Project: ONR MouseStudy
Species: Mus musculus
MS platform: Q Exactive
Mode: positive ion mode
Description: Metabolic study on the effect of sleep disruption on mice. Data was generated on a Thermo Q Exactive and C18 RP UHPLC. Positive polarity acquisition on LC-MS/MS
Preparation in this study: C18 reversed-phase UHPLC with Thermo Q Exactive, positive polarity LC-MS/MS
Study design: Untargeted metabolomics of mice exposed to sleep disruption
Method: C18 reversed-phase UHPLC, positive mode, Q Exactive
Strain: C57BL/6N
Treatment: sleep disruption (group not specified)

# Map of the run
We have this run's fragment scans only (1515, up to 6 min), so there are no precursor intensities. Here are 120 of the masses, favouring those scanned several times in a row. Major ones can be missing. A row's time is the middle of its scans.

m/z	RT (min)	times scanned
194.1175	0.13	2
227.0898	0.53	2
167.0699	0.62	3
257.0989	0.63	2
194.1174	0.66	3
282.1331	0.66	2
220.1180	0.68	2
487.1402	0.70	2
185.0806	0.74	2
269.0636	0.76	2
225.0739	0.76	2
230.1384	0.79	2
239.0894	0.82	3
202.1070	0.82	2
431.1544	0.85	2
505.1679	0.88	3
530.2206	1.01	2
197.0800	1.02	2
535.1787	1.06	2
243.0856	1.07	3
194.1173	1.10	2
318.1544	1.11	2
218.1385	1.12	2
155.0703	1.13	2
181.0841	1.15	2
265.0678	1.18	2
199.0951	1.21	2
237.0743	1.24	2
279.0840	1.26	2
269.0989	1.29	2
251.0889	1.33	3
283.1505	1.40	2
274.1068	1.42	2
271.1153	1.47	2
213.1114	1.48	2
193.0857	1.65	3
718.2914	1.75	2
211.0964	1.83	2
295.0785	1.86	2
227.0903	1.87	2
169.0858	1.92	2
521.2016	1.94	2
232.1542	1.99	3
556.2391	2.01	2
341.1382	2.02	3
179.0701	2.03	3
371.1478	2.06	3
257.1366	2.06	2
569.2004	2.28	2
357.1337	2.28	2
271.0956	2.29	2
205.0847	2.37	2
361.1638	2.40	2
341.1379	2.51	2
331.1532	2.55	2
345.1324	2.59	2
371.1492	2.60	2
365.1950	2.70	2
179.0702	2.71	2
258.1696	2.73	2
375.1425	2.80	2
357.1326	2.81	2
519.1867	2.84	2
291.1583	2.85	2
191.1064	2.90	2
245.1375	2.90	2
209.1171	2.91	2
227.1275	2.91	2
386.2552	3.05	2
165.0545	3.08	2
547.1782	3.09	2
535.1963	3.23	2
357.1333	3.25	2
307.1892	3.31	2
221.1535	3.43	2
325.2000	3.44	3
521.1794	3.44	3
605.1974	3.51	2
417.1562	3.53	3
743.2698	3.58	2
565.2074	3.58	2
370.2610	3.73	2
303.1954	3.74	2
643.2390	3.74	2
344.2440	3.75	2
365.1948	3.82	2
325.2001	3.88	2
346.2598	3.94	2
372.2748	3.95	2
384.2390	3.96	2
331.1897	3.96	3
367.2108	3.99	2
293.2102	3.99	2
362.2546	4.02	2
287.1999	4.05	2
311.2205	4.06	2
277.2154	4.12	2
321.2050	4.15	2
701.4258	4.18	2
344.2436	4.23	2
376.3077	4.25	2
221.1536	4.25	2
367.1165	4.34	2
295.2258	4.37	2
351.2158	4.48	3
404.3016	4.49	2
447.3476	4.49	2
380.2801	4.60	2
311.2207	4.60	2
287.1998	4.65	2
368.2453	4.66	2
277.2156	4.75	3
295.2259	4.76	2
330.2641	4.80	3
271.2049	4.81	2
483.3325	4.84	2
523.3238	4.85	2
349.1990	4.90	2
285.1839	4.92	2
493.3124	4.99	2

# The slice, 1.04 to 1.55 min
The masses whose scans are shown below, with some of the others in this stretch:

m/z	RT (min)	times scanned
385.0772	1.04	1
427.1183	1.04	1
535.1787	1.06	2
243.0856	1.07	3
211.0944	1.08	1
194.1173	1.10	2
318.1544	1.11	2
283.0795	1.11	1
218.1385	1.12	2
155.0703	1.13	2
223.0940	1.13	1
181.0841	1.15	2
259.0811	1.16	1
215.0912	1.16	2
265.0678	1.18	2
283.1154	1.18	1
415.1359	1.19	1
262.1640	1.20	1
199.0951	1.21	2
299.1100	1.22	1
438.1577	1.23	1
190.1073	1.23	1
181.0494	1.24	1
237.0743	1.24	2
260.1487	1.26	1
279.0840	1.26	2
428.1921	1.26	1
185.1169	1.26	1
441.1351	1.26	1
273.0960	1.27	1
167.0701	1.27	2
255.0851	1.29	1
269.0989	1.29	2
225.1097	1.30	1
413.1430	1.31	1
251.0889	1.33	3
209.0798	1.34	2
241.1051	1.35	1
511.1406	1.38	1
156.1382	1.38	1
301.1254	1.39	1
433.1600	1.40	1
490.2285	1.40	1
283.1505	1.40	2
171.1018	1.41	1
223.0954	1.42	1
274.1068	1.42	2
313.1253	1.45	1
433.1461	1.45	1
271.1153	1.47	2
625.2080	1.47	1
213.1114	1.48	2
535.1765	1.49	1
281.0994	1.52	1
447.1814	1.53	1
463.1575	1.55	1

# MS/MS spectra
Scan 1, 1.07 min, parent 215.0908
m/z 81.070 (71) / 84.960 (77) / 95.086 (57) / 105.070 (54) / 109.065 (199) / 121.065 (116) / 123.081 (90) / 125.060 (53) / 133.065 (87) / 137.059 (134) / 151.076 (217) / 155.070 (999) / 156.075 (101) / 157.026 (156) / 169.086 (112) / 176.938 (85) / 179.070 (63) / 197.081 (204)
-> C10H15O5+; most likely C10H14O5 as [M+H]+. No structure assigned.
Assigned peaks:
  81.070: C6H9+ (C4H6O5 lost)
  95.086: C7H11+ (C3H4O5 lost)
  105.070: C8H9+ (C2H6O5 lost)
  109.065: C7H9O+ (C3H6O4 lost)
  121.065: C8H9O+ (C2H6O4 lost)
  123.081: C8H11O+ (C2H4O4 lost)
  125.060: C7H9O2+ (C3H6O3 lost)
  133.065: C9H9O+
  151.076: C9H11O2+ (CH2O2 + H2O lost)
  155.070: C8H11O3+ (C2H4O2 lost)
  169.086: C9H13O3+ (CH2O2 lost)
  179.070: C10H11O3+ (2 H2O lost)
  197.081: C10H13O4+ (H2O lost)

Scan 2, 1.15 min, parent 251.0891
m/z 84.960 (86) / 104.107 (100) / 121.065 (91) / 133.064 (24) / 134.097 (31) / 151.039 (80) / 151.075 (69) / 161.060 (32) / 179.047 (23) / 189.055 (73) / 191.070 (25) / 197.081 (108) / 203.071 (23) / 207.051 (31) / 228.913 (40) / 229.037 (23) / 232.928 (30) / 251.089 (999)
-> Low-mass fragments fit 104.107 C5H14NO+. Commonly read as 104.107 (choline), though other structures fit. No confident formula. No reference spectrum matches.

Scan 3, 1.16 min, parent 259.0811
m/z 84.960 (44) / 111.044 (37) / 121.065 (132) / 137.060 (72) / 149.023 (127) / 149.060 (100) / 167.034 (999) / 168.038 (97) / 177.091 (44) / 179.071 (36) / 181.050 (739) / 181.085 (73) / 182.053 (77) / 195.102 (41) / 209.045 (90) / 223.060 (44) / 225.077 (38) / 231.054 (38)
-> C11H15O7+; most likely C11H14O7 as [M+H]+. No structure assigned.
Assigned peaks:
  121.065: C8H9O+ (C3H6O6 lost)
  149.023: C8H5O3+
  149.060: C9H9O2+ (C2H6O5 lost)
  167.034: C8H7O4+ (C3H8O3 lost)
  181.050: C9H9O4+ (C2H6O3 lost)
  181.085: C10H13O3+ (CH2O4 lost)
  209.045: C10H9O5+
  223.060: C11H11O5+ (2 H2O lost)

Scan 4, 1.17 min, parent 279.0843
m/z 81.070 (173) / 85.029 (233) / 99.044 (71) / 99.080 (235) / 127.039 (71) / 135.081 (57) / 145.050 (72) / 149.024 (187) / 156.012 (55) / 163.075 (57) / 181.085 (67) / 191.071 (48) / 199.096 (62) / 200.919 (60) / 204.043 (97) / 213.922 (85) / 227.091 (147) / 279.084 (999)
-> Low-mass fragments fit 135.081 C9H11O+, 127.039 C6H7O3+, 85.029 C4H5O2+, 81.070 C6H9+. No confident formula. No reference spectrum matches.

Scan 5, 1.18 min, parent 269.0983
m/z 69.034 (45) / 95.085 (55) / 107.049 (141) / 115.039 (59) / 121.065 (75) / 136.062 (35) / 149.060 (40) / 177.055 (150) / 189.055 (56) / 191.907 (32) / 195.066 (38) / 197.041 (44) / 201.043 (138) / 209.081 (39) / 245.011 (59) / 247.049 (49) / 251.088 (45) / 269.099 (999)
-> Neutral losses: H2O to 251.088. Low-mass fragments fit 115.039 C5H7O3+, 107.049 C7H7O+, 95.085 C7H11+, 69.034 C4H5O+. No confident formula. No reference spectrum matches.

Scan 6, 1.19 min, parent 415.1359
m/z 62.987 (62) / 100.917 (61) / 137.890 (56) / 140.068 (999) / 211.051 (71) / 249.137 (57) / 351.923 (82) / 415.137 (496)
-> Tentative composition C20H24NaO8+. This ion alone may not settle the call. Much of the strong signal is not assigned to this ion.

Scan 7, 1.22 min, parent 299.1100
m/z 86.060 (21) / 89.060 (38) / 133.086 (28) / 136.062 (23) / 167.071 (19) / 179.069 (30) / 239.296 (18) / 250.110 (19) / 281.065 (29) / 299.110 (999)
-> Tentative composition C12H20NaO7+. This spectrum alone may not be enough to confirm it.
Assigned peaks:
  89.060: C4H9O2+
  133.086: C6H13O3+ (C6H7NaO4 lost)
  167.071: C9H11O3+
  179.069: C8H12NaO3+ (C4H8O4 lost)
  299.110: precursor
Candidates for C12H20O7 [M+Na]+, with the chance of each:
  0.44 Triethyl citrate, CCOC(=O)CC(O)(CC(=O)OCC)C(=O)OCC
  0.56 other

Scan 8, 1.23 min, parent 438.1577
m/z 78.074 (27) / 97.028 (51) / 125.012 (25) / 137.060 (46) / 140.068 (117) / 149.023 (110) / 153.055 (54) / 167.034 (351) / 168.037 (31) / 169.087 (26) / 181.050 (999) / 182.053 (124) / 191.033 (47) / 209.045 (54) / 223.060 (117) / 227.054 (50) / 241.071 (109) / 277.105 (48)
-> C17H28NO12+; most likely C17H24O12 as [M+NH4]+. No structure assigned.
Assigned peaks:
  97.028: C5H5O2+
  149.023: C8H5O3+
  153.055: C8H9O3+
  167.034: C8H7O4+
  181.050: C9H9O4+
  191.033: C10H7O4+
  209.045: C10H9O5+
  223.060: C11H11O5+
  227.054: C10H11O6+
  241.071: C11H13O6+ (C6H15NO6 lost)
Candidates for C17H24O12 [M+NH4]+, with the chance of each:
  0.13 COC(=O)C1=COC(OC2OC(CO)C(O)C(O)C2O)C(=CCO)C1CC(=O)O
  0.11 COC(=O)C1=COC(OC2OC(CO)C(O)C(O)C2O)C(C2CO2)C1CC(=O)O
  0.05 COC(=O)C1=COC(OC2OC(CO)C(O)C(O)C2O)C(=CCO)C1C(=O)OC
  0.71 other

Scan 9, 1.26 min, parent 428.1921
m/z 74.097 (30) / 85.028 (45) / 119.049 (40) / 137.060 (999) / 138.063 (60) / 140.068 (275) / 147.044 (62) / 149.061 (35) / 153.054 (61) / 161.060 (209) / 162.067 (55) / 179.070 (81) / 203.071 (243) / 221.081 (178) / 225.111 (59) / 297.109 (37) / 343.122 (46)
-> C20H30NO9+; most likely C20H26O9 as [M+NH4]+. No structure assigned.
Assigned peaks:
  85.028: C4H5O2+
  119.049: C8H7O+
  147.044: C9H7O2+
  153.054: C8H9O3+
  161.060: C10H9O2+
  179.070: C10H11O3+
  203.071: C12H11O3+
  221.081: C12H13O4+
  225.111: C12H17O4+
Candidates for C20H26O9 [M+NH4]+, with the chance of each:
  0.49 COc1cc(C(O)C(CO)Oc2ccc(C(O)C(O)CO)cc2OC)ccc1O
  0.51 other

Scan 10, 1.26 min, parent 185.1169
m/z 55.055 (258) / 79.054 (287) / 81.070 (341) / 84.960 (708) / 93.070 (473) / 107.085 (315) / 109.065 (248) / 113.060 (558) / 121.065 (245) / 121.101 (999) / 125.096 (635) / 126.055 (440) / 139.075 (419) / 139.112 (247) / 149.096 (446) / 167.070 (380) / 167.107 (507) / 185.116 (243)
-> Composition C10H17O3+; not identified further.
Assigned peaks:
  55.055: C4H7+ (C6H10O3 lost)
  79.054: C6H7+ (C4H10O3 lost)
  81.070: C6H9+ (C4H8O3 lost)
  93.070: C7H9+ (C3H8O3 lost)
  107.085: C8H11+ (C2H6O3 lost)
  109.065: C7H9O+ (C3H8O2 lost)
  113.060: C6H9O2+ (C4H8O lost)
  121.065: C8H9O+
  121.101: C9H13+ (CH2O2 + H2O lost)
  125.096: C8H13O+ (C2H4O2 lost)
  139.075: C8H11O2+ (C2H6O lost)
  139.112: C9H15O+ (CH2O2 lost)
  149.096: C10H13O+ (2 H2O lost)
  167.107: C10H15O2+ (H2O lost)
  185.116: precursor

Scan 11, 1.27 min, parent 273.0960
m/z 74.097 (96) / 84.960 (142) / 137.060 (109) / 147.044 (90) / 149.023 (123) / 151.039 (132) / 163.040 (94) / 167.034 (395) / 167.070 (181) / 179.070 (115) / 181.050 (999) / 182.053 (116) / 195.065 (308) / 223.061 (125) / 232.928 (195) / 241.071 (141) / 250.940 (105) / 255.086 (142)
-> C12H17O7+; most likely C12H16O7 as [M+H]+. No structure assigned.
Assigned peaks:
  147.044: C9H7O2+
  149.023: C8H5O3+
  151.039: C8H7O3+ (C4H10O4 lost)
  163.040: C9H7O3+
  167.034: C8H7O4+ (C4H10O3 lost)
  167.070: C9H11O3+ (C3H6O4 lost)
  179.070: C10H11O3+ (C2H6O4 lost)
  181.050: C9H9O4+ (C3H8O3 lost)
  195.065: C10H11O4+ (C2H6O3 lost)
  223.061: C11H11O5+
  241.071: C11H13O6+ (CH4O lost)
  255.086: C12H15O6+ (H2O lost)

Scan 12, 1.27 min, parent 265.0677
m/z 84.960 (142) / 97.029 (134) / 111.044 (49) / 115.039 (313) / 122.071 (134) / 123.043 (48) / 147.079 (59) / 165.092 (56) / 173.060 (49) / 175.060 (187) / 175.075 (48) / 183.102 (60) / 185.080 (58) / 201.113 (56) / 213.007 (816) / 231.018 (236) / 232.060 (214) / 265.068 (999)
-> Composition C11H14NaO6+; not identified further. This ion alone may not settle the call.

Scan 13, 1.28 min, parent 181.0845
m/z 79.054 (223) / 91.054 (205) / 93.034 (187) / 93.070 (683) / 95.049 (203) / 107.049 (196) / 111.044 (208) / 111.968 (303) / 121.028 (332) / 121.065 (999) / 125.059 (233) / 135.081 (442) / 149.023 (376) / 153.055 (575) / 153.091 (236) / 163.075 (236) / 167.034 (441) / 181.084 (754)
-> Tentative composition C8H14NaO3+. This scan alone may not settle the call.

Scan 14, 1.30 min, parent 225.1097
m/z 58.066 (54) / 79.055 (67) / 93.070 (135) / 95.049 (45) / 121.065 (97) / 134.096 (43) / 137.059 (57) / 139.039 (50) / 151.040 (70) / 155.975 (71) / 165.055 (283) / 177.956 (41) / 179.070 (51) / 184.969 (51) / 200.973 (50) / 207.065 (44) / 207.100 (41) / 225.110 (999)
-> Tentative composition C10H18NaO4+. This scan alone may not settle the call.

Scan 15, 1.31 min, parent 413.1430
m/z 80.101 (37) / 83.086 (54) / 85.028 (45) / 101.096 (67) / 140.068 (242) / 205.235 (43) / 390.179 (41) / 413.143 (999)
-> Tentative composition C18H22N4NaO6+.
Assigned peaks:
  83.086: C6H11+
  85.028: C4H5O2+
  101.096: C6H13O+
  140.068: C5H11NNaO2+
  413.143: precursor

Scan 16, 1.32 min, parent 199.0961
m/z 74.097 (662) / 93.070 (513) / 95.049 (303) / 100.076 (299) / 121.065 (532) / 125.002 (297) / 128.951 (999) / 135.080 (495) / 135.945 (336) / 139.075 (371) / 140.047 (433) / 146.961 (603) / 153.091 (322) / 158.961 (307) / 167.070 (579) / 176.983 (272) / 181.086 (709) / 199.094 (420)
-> C10H15O4+; most likely C10H14O4 as [M+H]+. No structure assigned. This scan alone may not settle the call.
Assigned peaks:
  93.070: C7H9+ (C3H6O4 lost)
  95.049: C6H7O+ (C4H8O3 lost)
  121.065: C8H9O+ (C2H6O3 lost)
  135.080: C9H11O+ (CH2O2 + H2O lost)
  139.075: C8H11O2+ (C2H4O2 lost)
  140.047: C7H8O3+•
  153.091: C9H13O2+ (CH2O2 lost)
  167.070: C9H11O3+ (CH4O lost)
  181.086: C10H13O3+ (H2O lost)
  199.094: precursor

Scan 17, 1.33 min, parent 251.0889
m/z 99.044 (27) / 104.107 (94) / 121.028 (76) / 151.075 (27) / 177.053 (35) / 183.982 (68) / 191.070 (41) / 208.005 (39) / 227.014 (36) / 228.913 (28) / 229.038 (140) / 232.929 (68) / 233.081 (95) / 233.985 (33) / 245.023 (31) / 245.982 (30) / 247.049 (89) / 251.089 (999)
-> Composition C11H16NaO5+; not identified further. This ion alone may not settle the call.

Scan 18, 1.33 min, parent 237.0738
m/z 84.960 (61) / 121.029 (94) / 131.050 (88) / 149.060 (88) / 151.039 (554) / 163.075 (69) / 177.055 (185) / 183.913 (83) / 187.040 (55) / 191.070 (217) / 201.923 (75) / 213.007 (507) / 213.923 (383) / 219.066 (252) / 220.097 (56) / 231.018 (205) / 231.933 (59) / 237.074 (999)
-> Tentative composition C10H14NaO5+. This ion alone may not settle the call.

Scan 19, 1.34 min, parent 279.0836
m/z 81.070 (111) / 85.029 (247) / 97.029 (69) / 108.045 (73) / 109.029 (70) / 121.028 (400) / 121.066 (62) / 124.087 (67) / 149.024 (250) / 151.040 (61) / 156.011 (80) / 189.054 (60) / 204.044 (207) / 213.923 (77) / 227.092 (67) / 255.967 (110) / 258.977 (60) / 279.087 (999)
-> Low-mass fragments fit 109.029 C6H5O2+, 97.029 C5H5O2+, 85.029 C4H5O2+, 81.070 C6H9+. No confident formula. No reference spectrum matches.

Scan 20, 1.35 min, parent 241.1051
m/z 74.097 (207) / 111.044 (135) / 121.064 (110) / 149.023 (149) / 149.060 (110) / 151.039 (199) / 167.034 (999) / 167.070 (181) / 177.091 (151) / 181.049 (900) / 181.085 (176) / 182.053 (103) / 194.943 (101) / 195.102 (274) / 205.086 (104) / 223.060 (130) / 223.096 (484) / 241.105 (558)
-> Neutral losses: C2H4O2 to 181.085. Low-mass fragments fit 74.097 C4H12N+. No confident formula. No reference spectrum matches.

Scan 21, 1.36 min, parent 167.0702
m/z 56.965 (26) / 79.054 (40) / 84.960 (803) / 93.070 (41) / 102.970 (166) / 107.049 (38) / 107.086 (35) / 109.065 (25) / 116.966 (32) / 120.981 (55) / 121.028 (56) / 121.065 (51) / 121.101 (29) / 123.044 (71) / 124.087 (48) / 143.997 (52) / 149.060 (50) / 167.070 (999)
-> Composition C9H11O3+; not identified further. This scan alone may not settle the call.

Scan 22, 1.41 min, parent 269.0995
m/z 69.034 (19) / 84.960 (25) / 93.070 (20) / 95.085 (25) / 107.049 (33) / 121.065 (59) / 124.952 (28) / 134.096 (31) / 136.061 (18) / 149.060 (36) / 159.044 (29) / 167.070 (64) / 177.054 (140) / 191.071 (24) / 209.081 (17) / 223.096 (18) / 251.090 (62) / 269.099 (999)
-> Tentative composition C11H18NaO6+.
Assigned peaks:
  69.034: C4H5O+
  93.070: C7H9+ (C4H9NaO6 lost)
  95.085: C7H11+ (C4H7NaO6 lost)
  107.049: C7H7O+
  121.065: C8H9O+
  149.060: C9H9O2+
  159.044: C10H7O2+
  167.070: C9H11O3+
  177.054: C10H9O3+
  191.071: C11H11O3+
  209.081: C11H13O4+
  251.090: C11H16NaO5+ (H2O lost)
  269.099: precursor

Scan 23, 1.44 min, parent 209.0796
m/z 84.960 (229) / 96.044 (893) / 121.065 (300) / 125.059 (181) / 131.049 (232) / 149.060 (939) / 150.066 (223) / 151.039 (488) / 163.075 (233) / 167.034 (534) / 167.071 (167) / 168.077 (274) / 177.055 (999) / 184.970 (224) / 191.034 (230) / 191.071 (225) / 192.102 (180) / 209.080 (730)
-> Tentative composition C11H13O4+. May be an in-source fragment.
Assigned peaks:
  121.065: C8H9O+ (C3H4O3 lost)
  125.059: C7H9O2+ (C4H4O2 lost)
  131.049: C9H7O+ (C2H6O3 lost)
  149.060: C9H9O2+ (C2H4O2 lost)
  151.039: C8H7O3+ (C3H6O lost)
  163.075: C10H11O2+ (CH2O2 lost)
  167.034: C8H7O4+ (C3H6 lost)
  167.071: C9H11O3+ (C2H2O lost)
  177.055: C10H9O3+ (CH4O lost)
  191.071: C11H11O3+ (H2O lost)
  209.080: precursor

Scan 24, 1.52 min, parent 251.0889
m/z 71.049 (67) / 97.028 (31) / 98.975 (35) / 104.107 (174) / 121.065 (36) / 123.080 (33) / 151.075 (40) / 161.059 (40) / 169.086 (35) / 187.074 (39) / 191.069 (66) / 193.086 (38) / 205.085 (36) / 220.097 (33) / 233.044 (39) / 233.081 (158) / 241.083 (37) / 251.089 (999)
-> Composition C11H16NaO5+; not identified further. This ion alone may not settle the call.

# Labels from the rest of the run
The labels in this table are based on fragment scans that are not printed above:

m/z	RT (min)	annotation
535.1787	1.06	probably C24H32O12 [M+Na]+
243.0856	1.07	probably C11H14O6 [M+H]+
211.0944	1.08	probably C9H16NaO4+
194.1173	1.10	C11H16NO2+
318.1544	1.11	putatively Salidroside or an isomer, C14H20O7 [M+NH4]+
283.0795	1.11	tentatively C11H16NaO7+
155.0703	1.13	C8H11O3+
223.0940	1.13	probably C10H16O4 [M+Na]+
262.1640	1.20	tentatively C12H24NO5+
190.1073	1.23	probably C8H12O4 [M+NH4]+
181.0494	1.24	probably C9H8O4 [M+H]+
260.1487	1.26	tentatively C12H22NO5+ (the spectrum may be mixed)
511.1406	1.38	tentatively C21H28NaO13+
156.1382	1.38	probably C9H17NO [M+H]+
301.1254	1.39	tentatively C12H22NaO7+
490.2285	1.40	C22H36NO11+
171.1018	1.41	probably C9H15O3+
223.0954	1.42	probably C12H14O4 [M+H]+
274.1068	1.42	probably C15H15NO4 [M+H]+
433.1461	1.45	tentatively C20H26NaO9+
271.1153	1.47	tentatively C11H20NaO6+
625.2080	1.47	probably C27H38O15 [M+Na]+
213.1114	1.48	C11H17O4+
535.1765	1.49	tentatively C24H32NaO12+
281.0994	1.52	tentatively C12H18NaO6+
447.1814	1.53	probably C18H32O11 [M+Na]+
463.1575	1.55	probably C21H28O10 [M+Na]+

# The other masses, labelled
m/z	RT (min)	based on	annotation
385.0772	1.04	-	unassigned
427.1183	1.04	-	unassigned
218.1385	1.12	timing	probably [M+NH4]+ of the molecule that gives 223.0940 (C10H16O4)
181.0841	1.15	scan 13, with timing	tentatively C8H14NaO3+, though it may just be [M+H-H2O]+ of the molecule that gives 199.0951 (C10H14O4)
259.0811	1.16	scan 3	probably C11H14O7 [M+H]+
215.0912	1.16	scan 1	probably C10H14O5 [M+H]+
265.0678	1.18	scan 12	probably C11H14NaO6+
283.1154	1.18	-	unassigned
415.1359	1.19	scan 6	tentatively C20H24NaO8+ (the spectrum may be mixed)
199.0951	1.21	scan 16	probably C10H14O4 [M+H]+
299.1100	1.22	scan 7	tentatively C12H20NaO7+
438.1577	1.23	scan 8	probably C17H24O12 [M+NH4]+
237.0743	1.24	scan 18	tentatively C10H14NaO5+
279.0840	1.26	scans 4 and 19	unassigned
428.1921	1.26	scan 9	probably C20H26O9 [M+NH4]+
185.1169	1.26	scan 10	C10H17O3+
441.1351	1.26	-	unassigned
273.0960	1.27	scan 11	probably C12H16O7 [M+H]+
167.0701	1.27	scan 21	probably C9H11O3+
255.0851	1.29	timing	probably [M+H-H2O]+ of the molecule that gives 273.0960 (C12H16O7)
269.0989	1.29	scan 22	tentatively C11H18NaO6+
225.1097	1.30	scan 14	tentatively C10H18NaO4+
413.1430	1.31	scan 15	tentatively C18H22N4NaO6+
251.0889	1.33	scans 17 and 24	probably C11H16NaO5+
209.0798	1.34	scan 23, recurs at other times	tentatively C11H13O4+ (perhaps background, or a peak's tail)
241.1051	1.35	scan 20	unassigned
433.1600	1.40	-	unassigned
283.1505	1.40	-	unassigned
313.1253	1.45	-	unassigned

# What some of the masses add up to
- At 1.13 min, 2 masses probably come from one molecule, C10H16O4: 223.0940 [M+Na]+ and 218.1385 [M+NH4]+.
- At 1.27 min, 2 masses probably come from one molecule, C12H16O7: 273.0960 [M+H]+ and 255.0851 [M+H-H2O]+.